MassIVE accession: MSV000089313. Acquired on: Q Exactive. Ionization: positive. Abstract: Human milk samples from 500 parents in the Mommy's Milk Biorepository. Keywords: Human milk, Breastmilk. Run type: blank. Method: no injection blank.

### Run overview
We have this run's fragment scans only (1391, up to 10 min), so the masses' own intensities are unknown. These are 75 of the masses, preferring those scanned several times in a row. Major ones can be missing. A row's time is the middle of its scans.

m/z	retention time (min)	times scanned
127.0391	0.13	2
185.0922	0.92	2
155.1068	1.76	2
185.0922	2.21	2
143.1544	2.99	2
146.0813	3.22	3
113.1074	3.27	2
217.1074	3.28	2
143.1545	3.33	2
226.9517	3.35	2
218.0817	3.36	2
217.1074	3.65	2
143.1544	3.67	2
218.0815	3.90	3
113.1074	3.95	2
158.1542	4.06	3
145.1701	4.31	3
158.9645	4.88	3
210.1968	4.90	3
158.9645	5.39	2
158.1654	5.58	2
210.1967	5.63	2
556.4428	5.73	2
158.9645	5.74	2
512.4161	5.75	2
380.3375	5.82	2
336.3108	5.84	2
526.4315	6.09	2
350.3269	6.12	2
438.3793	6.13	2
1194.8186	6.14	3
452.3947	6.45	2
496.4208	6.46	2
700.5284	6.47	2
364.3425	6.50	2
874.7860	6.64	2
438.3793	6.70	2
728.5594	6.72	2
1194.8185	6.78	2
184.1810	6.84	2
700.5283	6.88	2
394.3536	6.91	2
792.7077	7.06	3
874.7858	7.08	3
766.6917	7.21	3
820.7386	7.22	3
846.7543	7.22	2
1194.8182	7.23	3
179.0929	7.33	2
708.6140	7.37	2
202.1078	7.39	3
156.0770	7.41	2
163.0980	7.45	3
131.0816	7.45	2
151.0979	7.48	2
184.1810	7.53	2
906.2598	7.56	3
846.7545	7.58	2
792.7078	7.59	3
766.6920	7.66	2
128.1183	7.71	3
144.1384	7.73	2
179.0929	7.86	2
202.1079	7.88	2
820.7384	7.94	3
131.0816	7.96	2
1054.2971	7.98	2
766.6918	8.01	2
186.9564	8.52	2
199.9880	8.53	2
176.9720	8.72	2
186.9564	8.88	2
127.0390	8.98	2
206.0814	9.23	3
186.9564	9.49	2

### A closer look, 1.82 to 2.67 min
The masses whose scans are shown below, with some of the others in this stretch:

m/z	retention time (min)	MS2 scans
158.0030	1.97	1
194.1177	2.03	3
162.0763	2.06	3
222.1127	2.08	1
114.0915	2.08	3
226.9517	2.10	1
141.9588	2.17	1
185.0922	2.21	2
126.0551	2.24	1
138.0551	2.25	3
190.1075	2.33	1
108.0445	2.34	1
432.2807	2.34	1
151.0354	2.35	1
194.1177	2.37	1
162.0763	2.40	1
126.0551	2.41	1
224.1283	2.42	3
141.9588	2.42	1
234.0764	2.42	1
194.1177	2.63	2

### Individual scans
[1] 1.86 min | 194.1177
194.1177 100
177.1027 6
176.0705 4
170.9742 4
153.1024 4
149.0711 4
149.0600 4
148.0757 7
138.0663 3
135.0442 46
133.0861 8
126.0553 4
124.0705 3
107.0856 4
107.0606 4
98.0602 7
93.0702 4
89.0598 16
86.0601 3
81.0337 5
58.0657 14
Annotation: C11H16NO2+; most likely C11H15NO2 as [M+H]+. No structure assigned. Estimated probability 0.89.
Structure candidates for C11H15NO2 [M+H]+, most likely first:
  4-methoxy-N-propylbenzamide, CCCNC(=O)c1ccc(OC)cc1 (0.07)
  N-ethyl-4-methoxy-N-methylbenzamide, CCN(C)C(=O)c1ccc(OC)cc1 (0.07)
  none of these (0.86)
Assigned peaks:
  194.1177 precursor
  149.0600 C9H9O2+ loss of C2H7N
  148.0757 C9H10NO+ loss of C2H6O
  135.0442 C8H7O2+ loss of C3H9N
  126.0553 C6H8NO2+ loss of C5H8
  107.0856 C8H11+ loss of C3H5NO2
  98.0602 C5H8NO+ loss of C6H8O
  93.0702 C7H9+ loss of C4H7NO2
  86.0601 C4H8NO+ loss of C7H8O
  81.0337 C5H5O+ loss of C6H11NO
  58.0657 C3H8N+ loss of C8H8O2

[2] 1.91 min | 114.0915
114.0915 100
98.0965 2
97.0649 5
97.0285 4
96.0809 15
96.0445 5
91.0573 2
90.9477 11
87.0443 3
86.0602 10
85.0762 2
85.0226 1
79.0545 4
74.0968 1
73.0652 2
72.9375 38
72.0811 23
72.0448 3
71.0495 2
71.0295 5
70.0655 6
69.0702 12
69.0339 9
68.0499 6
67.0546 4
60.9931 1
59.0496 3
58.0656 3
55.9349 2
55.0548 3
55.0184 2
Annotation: C6H12NO+; most likely C6H11NO as [M+H]+. No structure assigned. Estimated probability 0.80.
Structure candidates for C6H11NO [M+H]+, most likely first:
  Caprolactam, OC1=NCCCCC1 (0.13)
  3-iminohexan-2-one, CCCC(=N)C(C)=O (0.05)
  none of these (0.82)
Assigned peaks:
  114.0915 precursor
  97.0649 C6H9O+ loss of NH3
  96.0809 C6H10N+ loss of H2O
  86.0602 C4H8NO+ loss of C2H4
  79.0545 C6H7+ loss of H2O + NH3
  73.0652 C4H9O+ loss of C2H3N
  72.0811 C4H10N+ loss of C2H2O
  72.0448 C3H6NO+ loss of C3H6
  71.0495 C4H7O+ loss of C2H5N
  70.0655 C4H8N+ loss of C2H4O
  69.0702 C5H9+ loss of CH3NO
  69.0339 C4H5O+ loss of C2H7N
  68.0499 C4H6N+ loss of C2H6O
  67.0546 C5H7+ loss of CH5NO
  59.0496 C3H7O+ loss of C3H5N
  58.0656 C3H8N+ loss of C3H4O
  55.0548 C4H7+ loss of C2H5NO
  55.0184 C3H3O+ loss of C3H9N

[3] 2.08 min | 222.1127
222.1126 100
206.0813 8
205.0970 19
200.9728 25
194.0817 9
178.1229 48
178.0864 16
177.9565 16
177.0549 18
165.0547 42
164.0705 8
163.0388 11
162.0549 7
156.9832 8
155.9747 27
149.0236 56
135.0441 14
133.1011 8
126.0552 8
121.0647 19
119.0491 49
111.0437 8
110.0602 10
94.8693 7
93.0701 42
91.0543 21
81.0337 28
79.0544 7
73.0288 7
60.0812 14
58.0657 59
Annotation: Composition C12H16NO3+; not identified further. Estimated probability 1.00.
Structure candidates for C12H16NO3 [M]+, most likely first:
  C[N+](C)(C)CC(=O)c1ccc(C(=O)O)cc1 (in silico) (0.10)
  [2-(1,3-benzodioxol-5-yl)-2-oxoethyl]-trimethylazanium, C[N+](C)(C)CC(=O)c1ccc2c(c1)OCO2 (0.03)
  none of these (0.87)
Assigned peaks:
  222.1126 precursor
  206.0813 C11H12NO3+ loss of CH4
  194.0817 C10H12NO3+ loss of C2H4
  178.1229 C11H16NO+ loss of CO2
  178.0864 C10H12NO2+ loss of C2H4O
  177.0549 C10H9O3+ loss of C2H7N
  165.0547 C9H9O3+ loss of C3H7N
  164.0705 C9H10NO2+ loss of C3H6O
  163.0388 C9H7O3+ loss of C3H9N
  162.0549 C9H8NO2+ loss of C3H8O
  149.0236 C8H5O3+ loss of C4H11N
  135.0441 C8H7O2+ loss of C4H9NO
  133.1011 C10H13+ loss of C2H3NO3
  126.0552 C6H8NO2+ loss of C6H8O
  121.0647 C8H9O+ loss of C4H7NO2
  119.0491 C8H7O+ loss of C4H9NO2
  111.0437 C6H7O2+ loss of C6H9NO
  110.0602 C6H8NO+ loss of C6H8O2
  93.0701 C7H9+ loss of C5H7NO3
  91.0543 C7H7+ loss of C5H9NO3
  81.0337 C5H5O+ loss of C7H11NO2
  79.0544 C6H7+ loss of C6H9NO3
  73.0288 C3H5O2+ loss of C9H11NO
  60.0812 C3H10N+ loss of C9H6O3
  58.0657 C3H8N+ loss of C9H8O3

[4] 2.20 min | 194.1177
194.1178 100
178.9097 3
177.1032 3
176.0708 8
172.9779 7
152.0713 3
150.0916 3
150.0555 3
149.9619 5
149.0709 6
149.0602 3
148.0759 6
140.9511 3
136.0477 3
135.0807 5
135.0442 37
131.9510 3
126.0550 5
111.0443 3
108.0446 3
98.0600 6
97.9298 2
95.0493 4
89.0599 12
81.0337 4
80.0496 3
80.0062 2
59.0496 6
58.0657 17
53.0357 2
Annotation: Composition C11H16NO2+; not identified further. Estimated probability 0.99.
Structure candidates, most likely first:
  (3-carboxyphenyl)methyl-trimethylazanium, C[N+](C)(C)Cc1cccc(C(=O)O)c1 as [M]+ (0.22)
  (4-carboxyphenyl)methyl-trimethylazanium, C[N+](C)(C)Cc1ccc(C(=O)O)cc1 as [M]+ (0.15)
  1,3-Benzodioxolylbutanamine, CCC(N)Cc1ccc2c(c1)OCO2 as [M+H]+ (0.08)
  C[N+](C)(C)Cc1ccc2c(c1)OCO2 as [M]+ (in silico) (0.03)
  none of these (0.52)
Assigned peaks:
  194.1178 precursor
  152.0713 C8H10NO2+ loss of C3H6
  150.0916 C9H12NO+ loss of C2H4O
  150.0555 C8H8NO2+ loss of C3H8
  149.0602 C9H9O2+ loss of C2H7N
  148.0759 C9H10NO+ loss of C2H6O
  135.0807 C9H11O+ loss of C2H5NO
  135.0442 C8H7O2+ loss of C3H9N
  126.0550 C6H8NO2+ loss of C5H8
  111.0443 C6H7O2+ loss of C5H9N
  108.0446 C6H6NO+ loss of C5H10O
  98.0600 C5H8NO+ loss of C6H8O
  95.0493 C6H7O+ loss of C5H9NO
  81.0337 C5H5O+ loss of C6H11NO
  80.0496 C5H6N+ loss of C6H10O2
  59.0496 C3H7O+ loss of C8H9NO
  58.0657 C3H8N+ loss of C8H8O2

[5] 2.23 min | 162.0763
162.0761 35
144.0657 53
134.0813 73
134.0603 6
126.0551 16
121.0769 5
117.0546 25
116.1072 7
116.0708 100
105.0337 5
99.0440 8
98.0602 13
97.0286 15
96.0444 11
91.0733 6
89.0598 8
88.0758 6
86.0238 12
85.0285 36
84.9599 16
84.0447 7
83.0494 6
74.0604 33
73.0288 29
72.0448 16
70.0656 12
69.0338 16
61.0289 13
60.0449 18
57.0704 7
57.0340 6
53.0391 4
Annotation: Composition C6H12NO4+; not identified further. Estimated probability 1.00.
Assigned peaks:
  162.0761 precursor
  144.0657 C6H10NO3+ loss of H2O
  134.0813 C5H12NO3+ loss of CO
  126.0551 C6H8NO2+ loss of 2 H2O
  117.0546 C5H9O3+ loss of CH3NO
  116.0708 C5H10NO2+ loss of CH2O2
  99.0440 C5H7O2+ loss of CH5NO2
  98.0602 C5H8NO+ loss of CH2O2 + H2O
  97.0286 C5H5O2+
  96.0444 C5H6NO+
  89.0598 C4H9O2+ loss of C2H3NO2
  88.0758 C4H10NO+ loss of C2H2O3
  86.0238 C3H4NO2+ loss of C3H8O2
  85.0285 C4H5O2+ loss of C2H7NO2
  84.0447 C4H6NO+ loss of C2H6O3
  83.0494 C5H7O+ loss of CH5NO3
  74.0604 C3H8NO+ loss of C3H4O3
  73.0288 C3H5O2+ loss of C3H7NO2
  72.0448 C3H6NO+ loss of C3H6O3
  70.0656 C4H8N+ loss of C2H4O4
  69.0338 C4H5O+ loss of C2H7NO3
  61.0289 C2H5O2+ loss of C4H7NO2
  60.0449 C2H6NO+ loss of C4H6O3
  57.0704 C4H9+ loss of C2H3NO4
  57.0340 C3H5O+ loss of C3H7NO3

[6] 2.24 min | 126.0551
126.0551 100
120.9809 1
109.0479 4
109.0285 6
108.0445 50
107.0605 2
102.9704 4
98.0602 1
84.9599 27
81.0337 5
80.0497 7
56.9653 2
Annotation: C6H8NO2+; most likely C6H7NO2 as [M+H]+. No structure assigned. Estimated probability 0.96. Likely class: Phenols.
Structure candidates for C6H7NO2 [M+H]+, most likely first:
  4-aminobenzene-1,3-diol, Nc1ccc(O)cc1O (0.06)
  4-Aminocatechol, Nc1ccc(O)c(O)c1 (0.06)
  3-aminobenzene-1,2-diol, Nc1cccc(O)c1O (0.06)
  2-aminobenzene-1,3-diol, Nc1c(O)cccc1O (0.05)
  aminohydroquinone, Nc1cc(O)ccc1O (0.04)
  none of these (0.73)
Assigned peaks:
  126.0551 precursor
  109.0285 C6H5O2+ loss of NH3
  108.0445 C6H6NO+ loss of H2O
  81.0337 C5H5O+ loss of CH3NO
  80.0497 C5H6N+ loss of CH2O2

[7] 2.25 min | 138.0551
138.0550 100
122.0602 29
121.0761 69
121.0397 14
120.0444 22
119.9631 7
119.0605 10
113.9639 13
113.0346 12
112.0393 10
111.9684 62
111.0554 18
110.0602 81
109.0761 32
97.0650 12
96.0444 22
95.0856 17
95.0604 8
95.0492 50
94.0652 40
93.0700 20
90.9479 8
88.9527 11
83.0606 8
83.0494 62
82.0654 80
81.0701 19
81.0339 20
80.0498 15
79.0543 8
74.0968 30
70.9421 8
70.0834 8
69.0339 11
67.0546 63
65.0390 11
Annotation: Composition C7H8NO2+; not identified further. Estimated probability 0.99.
Assigned peaks:
  138.0550 precursor
  120.0444 C7H6NO+ loss of H2O
  112.0393 C5H6NO2+ loss of C2H2
  110.0602 C6H8NO+ loss of CO
  96.0444 C5H6NO+ loss of C2H2O
  95.0492 C6H7O+ loss of HNCO
  94.0652 C6H8N+ loss of CO2
  83.0494 C5H7O+ loss of C2HNO
  82.0654 C5H8N+ loss of C2O2
  81.0339 C5H5O+ loss of C2H3NO
  80.0498 C5H6N+ loss of C2H2O2
  79.0543 C6H7+ loss of CHNO2
  69.0339 C4H5O+ loss of C3H3NO
  67.0546 C5H7+ loss of C2HNO2
  65.0390 C5H5+ loss of C2H3NO2

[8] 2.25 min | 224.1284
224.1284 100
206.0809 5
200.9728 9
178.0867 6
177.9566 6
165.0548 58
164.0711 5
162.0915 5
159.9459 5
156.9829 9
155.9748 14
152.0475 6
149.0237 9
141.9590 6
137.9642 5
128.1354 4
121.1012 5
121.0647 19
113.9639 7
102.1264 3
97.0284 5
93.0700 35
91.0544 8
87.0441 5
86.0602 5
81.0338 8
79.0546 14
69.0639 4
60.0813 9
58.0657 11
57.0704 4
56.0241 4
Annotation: Composition C12H18NO3+; not identified further. Estimated probability 1.00.
Assigned peaks:
  224.1284 precursor
  178.0867 C10H12NO2+ loss of C2H6O
  165.0548 C9H9O3+ loss of C3H9N
  164.0711 C9H10NO2+ loss of C3H8O
  162.0915 C10H12NO+ loss of C2H6O2
  152.0475 C8H8O3+•
  121.1012 C9H13+ loss of C3H5NO3
  121.0647 C8H9O+ loss of C4H9NO2
  97.0284 C5H5O2+ loss of C7H13NO
  93.0700 C7H9+ loss of C5H9NO3
  91.0544 C7H7+ loss of C5H11NO3
  87.0441 C4H7O2+ loss of C8H11NO
  86.0602 C4H8NO+ loss of C8H10O2
  81.0338 C5H5O+ loss of C7H13NO2
  79.0546 C6H7+ loss of C6H11NO3
  60.0813 C3H10N+ loss of C9H8O3
  58.0657 C3H8N+ loss of C9H10O3
  57.0704 C4H9+ loss of C8H9NO3

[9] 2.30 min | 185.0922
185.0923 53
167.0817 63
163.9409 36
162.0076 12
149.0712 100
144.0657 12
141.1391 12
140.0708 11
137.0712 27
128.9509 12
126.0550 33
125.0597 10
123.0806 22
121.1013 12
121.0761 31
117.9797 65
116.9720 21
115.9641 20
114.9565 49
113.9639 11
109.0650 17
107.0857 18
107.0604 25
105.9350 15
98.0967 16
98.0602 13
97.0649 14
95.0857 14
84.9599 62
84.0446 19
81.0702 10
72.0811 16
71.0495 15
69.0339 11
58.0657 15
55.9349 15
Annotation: Composition C8H13N2O3+; not identified further. Estimated probability 0.97.
Structure candidates for C8H12N2O3 [M+H]+, most likely first:
  4-pyrazin-2-ylbutane-1,2,3-triol, OCC(O)C(O)Cc1cnccn1 (0.22)
  3-[3-(hydroxymethyl)pyrazin-2-yl]propane-1,2-diol, OCc1nccnc1CC(O)CO (0.06)
  none of these (0.72)
Assigned peaks:
  185.0923 precursor
  167.0817 C8H11N2O2+ loss of H2O
  149.0712 C8H9N2O+ loss of 2 H2O
  144.0657 C6H10NO3+ loss of C2H3N
  140.0708 C7H10NO2+ loss of CH3NO
  137.0712 C7H9N2O+ loss of CH4O2
  126.0550 C6H8NO2+ loss of C2H5NO
  125.0597 C7H9O2+ loss of CH4N2O
  121.0761 C7H9N2+ loss of CH2O2 + H2O
  109.0650 C7H9O+ loss of CH4N2O2
  107.0604 C6H7N2+ loss of C2H6O3
  98.0967 C6H12N+ loss of C2HNO3
  98.0602 C5H8NO+ loss of C3H5NO2
  97.0649 C6H9O+ loss of C2H4N2O2
  95.0857 C7H11+ loss of CH2N2O3
  84.0446 C4H6NO+ loss of C4H7NO2
  81.0702 C6H9+ loss of C2H4N2O3
  72.0811 C4H10N+ loss of C4H3NO3
  71.0495 C4H7O+ loss of C4H6N2O2
  69.0339 C4H5O+ loss of C4H8N2O2
  58.0657 C3H8N+ loss of C5H5NO3

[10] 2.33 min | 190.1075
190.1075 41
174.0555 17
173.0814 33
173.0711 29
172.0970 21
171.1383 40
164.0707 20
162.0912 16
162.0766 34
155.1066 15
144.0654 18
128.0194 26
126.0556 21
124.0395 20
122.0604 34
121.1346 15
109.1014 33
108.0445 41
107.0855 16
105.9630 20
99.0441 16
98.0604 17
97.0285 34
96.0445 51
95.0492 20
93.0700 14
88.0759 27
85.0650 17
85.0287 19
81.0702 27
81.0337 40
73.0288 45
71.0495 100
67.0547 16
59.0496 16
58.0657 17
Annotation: Composition C8H16NO4+; not identified further. Estimated probability 0.98.
Assigned peaks:
  190.1075 precursor
  173.0814 C8H13O4+ loss of NH3
  172.0970 C8H14NO3+ loss of H2O
  162.0766 C6H12NO4+ loss of C2H4
  144.0654 C6H10NO3+ loss of C2H6O
  126.0556 C6H8NO2+
  124.0395 C6H6NO2+
  122.0604 C7H8NO+
  108.0445 C6H6NO+
  99.0441 C5H7O2+ loss of C3H9NO2
  98.0604 C5H8NO+ loss of C3H8O3
  97.0285 C5H5O2+
  96.0445 C5H6NO+
  95.0492 C6H7O+
  93.0700 C7H9+
  88.0759 C4H10NO+ loss of C4H6O3
  85.0650 C5H9O+ loss of C3H7NO3
  85.0287 C4H5O2+ loss of C4H11NO2
  81.0702 C6H9+ loss of C2H7NO4
  81.0337 C5H5O+
  73.0288 C3H5O2+ loss of C5H11NO2
  71.0495 C4H7O+ loss of C4H9NO3
  67.0547 C5H7+ loss of C3H9NO4
  59.0496 C3H7O+ loss of C5H9NO3
  58.0657 C3H8N+ loss of C5H8O4

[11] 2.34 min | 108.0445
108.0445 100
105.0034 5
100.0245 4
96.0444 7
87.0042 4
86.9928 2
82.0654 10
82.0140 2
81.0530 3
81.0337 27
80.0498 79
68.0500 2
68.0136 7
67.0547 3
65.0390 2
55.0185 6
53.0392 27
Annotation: Composition C6H6NO+; not identified further. Estimated probability 0.99.
Structure candidates, most likely first:
  3-amino-4-hydroxycyclohexa-2,5-dien-1-one, NC1=CC(=O)C=CC1O as [M+H-H2O]+ (0.09)
  Pyridine-3-carbaldehyde, O=Cc1cccnc1 as [M+H]+ (0.05)
  none of these (0.86)
Assigned peaks:
  108.0445 precursor
  81.0337 C5H5O+ loss of HCN
  80.0498 C5H6N+ loss of CO
  68.0136 C3H2NO+ loss of C3H4
  55.0185 C3H3O+ loss of C3H3N
  53.0392 C4H5+ loss of C2HNO

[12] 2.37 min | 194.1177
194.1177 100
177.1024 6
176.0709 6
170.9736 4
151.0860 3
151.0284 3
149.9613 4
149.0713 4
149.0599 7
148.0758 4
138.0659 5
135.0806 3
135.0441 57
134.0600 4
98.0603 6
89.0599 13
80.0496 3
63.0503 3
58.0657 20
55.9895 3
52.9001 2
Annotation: Composition C11H16NO2+; not identified further. Estimated probability 0.99.
Structure candidates, most likely first:
  (3-carboxyphenyl)methyl-trimethylazanium, C[N+](C)(C)Cc1cccc(C(=O)O)c1 as [M]+ (0.22)
  (4-carboxyphenyl)methyl-trimethylazanium, C[N+](C)(C)Cc1ccc(C(=O)O)cc1 as [M]+ (0.15)
  1,3-Benzodioxolylbutanamine, CCC(N)Cc1ccc2c(c1)OCO2 as [M+H]+ (0.08)
  C[N+](C)(C)Cc1ccc2c(c1)OCO2 as [M]+ (in silico) (0.03)
  none of these (0.52)
Assigned peaks:
  194.1177 precursor
  149.0599 C9H9O2+ loss of C2H7N
  148.0758 C9H10NO+ loss of C2H6O
  135.0806 C9H11O+ loss of C2H5NO
  135.0441 C8H7O2+ loss of C3H9N
  134.0600 C8H8NO+ loss of C3H8O
  98.0603 C5H8NO+ loss of C6H8O
  80.0496 C5H6N+ loss of C6H10O2
  58.0657 C3H8N+ loss of C8H8O2

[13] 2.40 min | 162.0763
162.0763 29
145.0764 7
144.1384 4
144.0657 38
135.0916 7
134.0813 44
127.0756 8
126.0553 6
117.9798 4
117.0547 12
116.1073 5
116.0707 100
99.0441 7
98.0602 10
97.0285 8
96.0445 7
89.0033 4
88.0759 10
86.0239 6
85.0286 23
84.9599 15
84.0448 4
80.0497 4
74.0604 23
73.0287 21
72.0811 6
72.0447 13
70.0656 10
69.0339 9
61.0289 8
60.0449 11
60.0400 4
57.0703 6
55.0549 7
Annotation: Composition C6H12NO4+; not identified further. Estimated probability 1.00.
Assigned peaks:
  162.0763 precursor
  144.0657 C6H10NO3+ loss of H2O
  134.0813 C5H12NO3+ loss of CO
  126.0553 C6H8NO2+ loss of 2 H2O
  117.0547 C5H9O3+ loss of CH3NO
  116.0707 C5H10NO2+ loss of CH2O2
  99.0441 C5H7O2+ loss of CH5NO2
  98.0602 C5H8NO+ loss of CH2O2 + H2O
  97.0285 C5H5O2+
  96.0445 C5H6NO+
  88.0759 C4H10NO+ loss of C2H2O3
  86.0239 C3H4NO2+ loss of C3H8O2
  85.0286 C4H5O2+ loss of C2H7NO2
  74.0604 C3H8NO+ loss of C3H4O3
  73.0287 C3H5O2+ loss of C3H7NO2
  72.0811 C4H10N+ loss of C2H2O4
  72.0447 C3H6NO+ loss of C3H6O3
  70.0656 C4H8N+ loss of C2H4O4
  69.0339 C4H5O+ loss of C2H7NO3
  61.0289 C2H5O2+ loss of C4H7NO2
  60.0449 C2H6NO+ loss of C4H6O3
  57.0703 C4H9+ loss of C2H3NO4
  55.0549 C4H7+ loss of C2H5NO4

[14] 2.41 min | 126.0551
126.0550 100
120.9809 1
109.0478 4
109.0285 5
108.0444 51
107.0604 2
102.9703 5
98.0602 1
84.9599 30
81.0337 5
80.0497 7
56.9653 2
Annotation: C6H8NO2+; most likely C6H7NO2 as [M+H]+. No structure assigned. Estimated probability 0.96. Likely class: Phenols.
Structure candidates for C6H7NO2 [M+H]+, most likely first:
  4-aminobenzene-1,3-diol, Nc1ccc(O)cc1O (0.11)
  4-Aminocatechol, Nc1ccc(O)c(O)c1 (0.11)
  3-aminobenzene-1,2-diol, Nc1cccc(O)c1O (0.07)
  2-aminobenzene-1,3-diol, Nc1c(O)cccc1O (0.05)
  aminohydroquinone, Nc1cc(O)ccc1O (0.04)
  none of these (0.62)
Assigned peaks:
  126.0550 precursor
  109.0285 C6H5O2+ loss of NH3
  108.0444 C6H6NO+ loss of H2O
  81.0337 C5H5O+ loss of CH3NO
  80.0497 C5H6N+ loss of CH2O2

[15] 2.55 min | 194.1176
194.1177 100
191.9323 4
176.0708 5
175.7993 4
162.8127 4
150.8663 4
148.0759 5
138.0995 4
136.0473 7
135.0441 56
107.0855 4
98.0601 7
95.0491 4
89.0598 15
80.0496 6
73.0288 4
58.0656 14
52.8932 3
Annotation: Composition C11H16NO2+; not identified further. Estimated probability 0.99.
Structure candidates, most likely first:
  (3-carboxyphenyl)methyl-trimethylazanium, C[N+](C)(C)Cc1cccc(C(=O)O)c1 as [M]+ (0.21)
  (4-carboxyphenyl)methyl-trimethylazanium, C[N+](C)(C)Cc1ccc(C(=O)O)cc1 as [M]+ (0.15)
  1,3-Benzodioxolylbutanamine, CCC(N)Cc1ccc2c(c1)OCO2 as [M+H]+ (0.08)
  C[N+](C)(C)Cc1ccc2c(c1)OCO2 as [M]+ (in silico) (0.03)
  none of these (0.53)
Assigned peaks:
  194.1177 precursor
  148.0759 C9H10NO+ loss of C2H6O
  135.0441 C8H7O2+ loss of C3H9N
  107.0855 C8H11+ loss of C3H5NO2
  98.0601 C5H8NO+ loss of C6H8O
  95.0491 C6H7O+ loss of C5H9NO
  80.0496 C5H6N+ loss of C6H10O2
  73.0288 C3H5O2+ loss of C8H11N
  58.0656 C3H8N+ loss of C8H8O2

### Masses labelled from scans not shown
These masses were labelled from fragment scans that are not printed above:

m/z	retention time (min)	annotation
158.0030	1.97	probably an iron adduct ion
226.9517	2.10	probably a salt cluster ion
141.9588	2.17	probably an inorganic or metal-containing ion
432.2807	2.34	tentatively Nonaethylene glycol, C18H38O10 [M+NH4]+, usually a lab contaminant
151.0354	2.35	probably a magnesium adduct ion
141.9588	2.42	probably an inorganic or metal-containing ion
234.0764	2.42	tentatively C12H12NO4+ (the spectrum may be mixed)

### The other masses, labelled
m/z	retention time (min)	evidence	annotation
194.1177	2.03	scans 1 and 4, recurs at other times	probably C11H15NO2 [M+H]+ (perhaps background, or a peak's tail)
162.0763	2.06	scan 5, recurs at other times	C6H12NO4+ (perhaps background, or a peak's tail)
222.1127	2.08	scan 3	C12H16NO3+
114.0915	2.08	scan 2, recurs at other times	probably C6H11NO [M+H]+ (perhaps background, or a peak's tail)
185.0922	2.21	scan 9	C8H13N2O3+
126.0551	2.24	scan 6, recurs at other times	probably C6H7NO2 [M+H]+ (perhaps background, or a peak's tail)
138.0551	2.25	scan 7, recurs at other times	C7H8NO2+ (perhaps background, or a peak's tail)
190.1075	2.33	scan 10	C8H16NO4+
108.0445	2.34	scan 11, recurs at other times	C6H6NO+ (perhaps background, or a peak's tail)
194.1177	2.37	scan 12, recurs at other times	C11H16NO2+ (perhaps background, or a peak's tail)
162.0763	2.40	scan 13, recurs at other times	C6H12NO4+ (perhaps background, or a peak's tail)
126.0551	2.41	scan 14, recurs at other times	probably C6H7NO2 [M+H]+ (perhaps background, or a peak's tail)
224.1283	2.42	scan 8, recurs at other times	C12H18NO3+ (perhaps background, or a peak's tail)
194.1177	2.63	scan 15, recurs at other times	C11H16NO2+ (perhaps background, or a peak's tail)